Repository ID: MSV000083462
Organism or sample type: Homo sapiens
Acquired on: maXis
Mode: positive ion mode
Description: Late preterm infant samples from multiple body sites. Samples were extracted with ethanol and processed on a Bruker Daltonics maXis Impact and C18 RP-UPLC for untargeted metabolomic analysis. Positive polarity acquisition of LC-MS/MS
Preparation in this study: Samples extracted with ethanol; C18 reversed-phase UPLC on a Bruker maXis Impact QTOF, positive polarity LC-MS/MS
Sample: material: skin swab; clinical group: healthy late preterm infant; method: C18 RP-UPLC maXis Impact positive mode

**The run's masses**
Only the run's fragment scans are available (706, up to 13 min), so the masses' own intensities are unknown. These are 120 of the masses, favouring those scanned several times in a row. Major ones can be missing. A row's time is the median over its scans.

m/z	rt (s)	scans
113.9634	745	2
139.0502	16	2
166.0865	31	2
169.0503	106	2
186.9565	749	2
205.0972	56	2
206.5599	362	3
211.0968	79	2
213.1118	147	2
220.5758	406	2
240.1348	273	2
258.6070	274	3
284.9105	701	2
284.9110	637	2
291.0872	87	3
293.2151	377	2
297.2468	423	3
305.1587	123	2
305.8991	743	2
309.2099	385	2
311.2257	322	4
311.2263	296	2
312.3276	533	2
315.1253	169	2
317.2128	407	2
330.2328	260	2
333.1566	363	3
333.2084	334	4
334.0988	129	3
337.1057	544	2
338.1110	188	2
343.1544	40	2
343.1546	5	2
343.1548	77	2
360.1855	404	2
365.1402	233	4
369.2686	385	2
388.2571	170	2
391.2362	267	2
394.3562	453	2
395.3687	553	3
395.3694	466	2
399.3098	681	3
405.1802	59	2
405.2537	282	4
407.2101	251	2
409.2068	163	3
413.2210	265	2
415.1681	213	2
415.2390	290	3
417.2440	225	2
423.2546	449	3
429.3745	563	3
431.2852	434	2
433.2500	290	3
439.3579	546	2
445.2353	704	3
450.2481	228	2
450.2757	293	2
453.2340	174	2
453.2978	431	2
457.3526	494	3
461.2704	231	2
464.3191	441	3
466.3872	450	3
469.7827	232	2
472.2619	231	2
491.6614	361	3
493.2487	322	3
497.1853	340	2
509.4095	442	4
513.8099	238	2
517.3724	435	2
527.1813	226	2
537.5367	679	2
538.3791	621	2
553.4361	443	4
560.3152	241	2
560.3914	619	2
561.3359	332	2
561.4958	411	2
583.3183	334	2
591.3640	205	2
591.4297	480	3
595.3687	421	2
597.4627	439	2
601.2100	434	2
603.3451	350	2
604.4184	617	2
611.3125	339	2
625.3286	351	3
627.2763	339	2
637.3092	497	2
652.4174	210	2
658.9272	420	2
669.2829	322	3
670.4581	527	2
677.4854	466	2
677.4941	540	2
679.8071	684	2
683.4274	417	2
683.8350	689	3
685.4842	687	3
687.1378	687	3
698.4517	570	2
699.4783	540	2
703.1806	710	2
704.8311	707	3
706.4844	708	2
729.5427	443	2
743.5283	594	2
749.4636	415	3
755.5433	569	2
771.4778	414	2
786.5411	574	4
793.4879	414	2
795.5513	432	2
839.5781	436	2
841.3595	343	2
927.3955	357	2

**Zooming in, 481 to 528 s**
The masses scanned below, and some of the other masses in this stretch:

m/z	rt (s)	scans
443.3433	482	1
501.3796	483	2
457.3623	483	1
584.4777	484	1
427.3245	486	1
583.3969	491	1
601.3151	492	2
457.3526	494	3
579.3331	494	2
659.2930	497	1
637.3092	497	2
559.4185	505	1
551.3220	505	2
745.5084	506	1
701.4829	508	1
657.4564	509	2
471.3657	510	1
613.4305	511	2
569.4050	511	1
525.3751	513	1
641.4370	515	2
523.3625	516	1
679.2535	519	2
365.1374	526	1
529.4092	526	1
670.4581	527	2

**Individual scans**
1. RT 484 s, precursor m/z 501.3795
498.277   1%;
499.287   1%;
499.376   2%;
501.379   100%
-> Tentative composition C26H54NaO7+. This ion alone may not settle the call.

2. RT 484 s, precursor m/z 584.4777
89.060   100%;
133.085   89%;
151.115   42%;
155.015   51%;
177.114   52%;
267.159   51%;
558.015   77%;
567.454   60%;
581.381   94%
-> Mass differences fit NH3 to 567.454. [M+NH4]+ of C30H62O9; a weak lead is CCCCCCCCCCCCCCOCCOCCOCCOCCOCCOCCOCCOCCO or something close to it. This scan alone may not settle the call.

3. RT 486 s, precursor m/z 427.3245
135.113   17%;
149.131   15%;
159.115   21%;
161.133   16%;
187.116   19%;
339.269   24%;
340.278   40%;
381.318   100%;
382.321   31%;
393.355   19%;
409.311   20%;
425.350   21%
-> Mass differences fit H2O to 409.311, CH2O2 to 381.318. Tentative formulas, best first: C28H43O3+, score 0.66. Under C28H43O3+: fragment formulas: 381.318 C27H41O+, 339.269 C24H35O+, 159.115 C12H15+. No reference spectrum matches.

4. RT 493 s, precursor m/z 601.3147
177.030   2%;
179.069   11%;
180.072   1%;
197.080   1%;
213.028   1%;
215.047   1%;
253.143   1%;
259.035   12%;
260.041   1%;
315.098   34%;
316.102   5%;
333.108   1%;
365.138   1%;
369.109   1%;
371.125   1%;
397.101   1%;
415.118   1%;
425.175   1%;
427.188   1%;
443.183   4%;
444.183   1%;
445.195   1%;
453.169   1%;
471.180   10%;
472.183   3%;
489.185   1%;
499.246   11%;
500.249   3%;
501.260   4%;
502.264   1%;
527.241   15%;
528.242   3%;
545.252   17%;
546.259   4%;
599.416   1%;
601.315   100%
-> Mass differences fit C4H8 to 545.252. Ion C28H51NaO10P+, likely [M+Na]+ of C28H51O10P; structure open. This scan alone may not settle the call.

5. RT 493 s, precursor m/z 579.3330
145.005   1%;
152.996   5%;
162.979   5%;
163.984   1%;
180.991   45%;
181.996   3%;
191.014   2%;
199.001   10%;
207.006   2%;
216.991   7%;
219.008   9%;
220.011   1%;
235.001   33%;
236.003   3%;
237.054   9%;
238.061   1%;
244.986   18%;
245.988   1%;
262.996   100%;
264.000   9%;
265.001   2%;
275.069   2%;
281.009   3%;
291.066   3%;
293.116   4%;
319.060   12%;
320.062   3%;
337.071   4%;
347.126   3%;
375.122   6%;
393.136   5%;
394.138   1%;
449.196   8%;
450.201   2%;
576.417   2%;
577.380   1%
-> Comes out with scan 4, and the two masses fit one molecule, C28H51O10P, as [M+Na]+ there and [M+H]+ here. The ion is then C28H52O10P+.
Ranked candidates for C28H51O10P [M+H]+:
CCCCOC(=O)CC(C(=O)OCCCC)P(=O)(OCCCC)C(CC(=O)OCCCC)C(=O)OCCCC (in silico) (13%)
other (87%)

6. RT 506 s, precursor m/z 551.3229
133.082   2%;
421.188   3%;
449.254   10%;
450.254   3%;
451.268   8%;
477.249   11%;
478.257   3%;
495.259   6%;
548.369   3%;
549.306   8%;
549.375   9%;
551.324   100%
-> Mass differences fit C4H8 to 495.259. Tentative composition C33H44FN2O4+. This scan alone may not settle the call.
Ranked candidates for C33H43FN2O4 [M+H]+:
Cc1nc2c(cc(C3CCC(C)(C)CC3)n2C)c(-c2cc(F)c3c(c2C)CCCO3)c1C(OC(C)(C)C)C(=O)O (27%)
other (73%)

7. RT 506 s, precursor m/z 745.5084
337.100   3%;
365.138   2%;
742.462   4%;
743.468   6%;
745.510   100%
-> Composition C38H74NaO12+; not identified further. This ion alone may not settle the call.

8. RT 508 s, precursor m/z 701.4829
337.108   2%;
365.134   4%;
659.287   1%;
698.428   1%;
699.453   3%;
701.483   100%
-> Tentative composition C36H70NaO11+. This scan alone may not settle the call.

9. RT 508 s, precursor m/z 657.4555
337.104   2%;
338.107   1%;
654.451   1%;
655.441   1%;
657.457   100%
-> Composition C34H66NaO10+; not identified further. This ion alone may not settle the call.

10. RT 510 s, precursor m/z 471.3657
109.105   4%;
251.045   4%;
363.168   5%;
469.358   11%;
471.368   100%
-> Tentative composition C27H51O6+.

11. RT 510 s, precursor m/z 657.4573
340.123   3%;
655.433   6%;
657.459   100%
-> Composition C34H66NaO10+; not identified further. This scan alone may not settle the call.

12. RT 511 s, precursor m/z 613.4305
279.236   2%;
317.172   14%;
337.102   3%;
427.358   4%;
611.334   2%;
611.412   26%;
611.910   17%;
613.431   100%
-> Tentative composition C32H62NaO9+. This ion alone may not settle the call.

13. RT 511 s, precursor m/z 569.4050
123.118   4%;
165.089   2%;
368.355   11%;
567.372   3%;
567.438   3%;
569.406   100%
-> Tentative composition C30H58NaO8+. This ion alone may not settle the call.

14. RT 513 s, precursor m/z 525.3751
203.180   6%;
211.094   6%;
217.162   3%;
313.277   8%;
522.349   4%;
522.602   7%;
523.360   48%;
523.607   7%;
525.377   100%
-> Assigned ions: 313.277 C19H37O3+, 211.094 C9H16NaO4+, 203.180 C15H23+. Ion C28H54NaO7+, likely [M+Na]+ of C28H54O7; structure open.

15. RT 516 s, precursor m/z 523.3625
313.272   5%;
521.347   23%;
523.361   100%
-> Tentative composition C28H52NaO7+. This scan alone may not settle the call.

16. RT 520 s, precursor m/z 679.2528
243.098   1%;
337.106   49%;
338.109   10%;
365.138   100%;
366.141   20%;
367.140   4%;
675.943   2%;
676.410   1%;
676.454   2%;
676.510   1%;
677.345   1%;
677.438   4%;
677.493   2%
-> Tentative formulas, best first: C40H39O10+, score 0.18. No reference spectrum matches.

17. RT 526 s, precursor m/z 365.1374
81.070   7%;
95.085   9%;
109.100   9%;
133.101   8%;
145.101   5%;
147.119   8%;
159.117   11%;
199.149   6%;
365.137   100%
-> Tentative composition C20H22NaO5+. This scan alone may not settle the call.

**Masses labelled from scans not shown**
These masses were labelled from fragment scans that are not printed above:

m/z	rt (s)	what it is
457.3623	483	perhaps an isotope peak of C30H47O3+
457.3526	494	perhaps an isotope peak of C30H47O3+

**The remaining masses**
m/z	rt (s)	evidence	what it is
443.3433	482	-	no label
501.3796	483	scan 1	tentatively C26H54NaO7+
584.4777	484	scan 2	tentatively CCCCCCCCCCCCCCOCCOCCOCCOCCOCCOCCOCCOCCO or an isomer, C30H62O9 [M+NH4]+, usually a lab contaminant
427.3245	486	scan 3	no label
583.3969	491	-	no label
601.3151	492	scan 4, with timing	probably [M+Na]+ of the molecule that gives 579.3331 (C28H51O10P)
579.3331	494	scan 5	probably C28H51O10P [M+H]+
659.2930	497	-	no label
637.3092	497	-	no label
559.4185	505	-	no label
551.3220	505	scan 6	tentatively C33H44FN2O4+
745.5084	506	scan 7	probably C38H74NaO12+, in a PEG-type series, so probably a contaminant
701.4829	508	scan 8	tentatively C36H70NaO11+, in a PEG-type series, so probably a contaminant
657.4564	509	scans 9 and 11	probably C34H66NaO10+, in a PEG-type series, so probably a contaminant
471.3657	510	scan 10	tentatively C27H51O6+
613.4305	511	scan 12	tentatively C32H62NaO9+, in a PEG-type series, so probably a contaminant
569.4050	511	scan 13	tentatively C30H58NaO8+, in a PEG-type series, so probably a contaminant
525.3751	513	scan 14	probably C28H54O7 [M+Na]+, in a PEG-type series, so probably a contaminant
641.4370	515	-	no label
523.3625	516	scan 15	tentatively C28H52NaO7+
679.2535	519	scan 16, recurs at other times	no label (perhaps background, or a peak's tail)
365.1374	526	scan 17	tentatively C20H22NaO5+
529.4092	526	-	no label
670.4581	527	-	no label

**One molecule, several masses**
- At 494 s, 2 masses probably come from one molecule, C28H51O10P: 579.3331 [M+H]+ and 601.3151 [M+Na]+.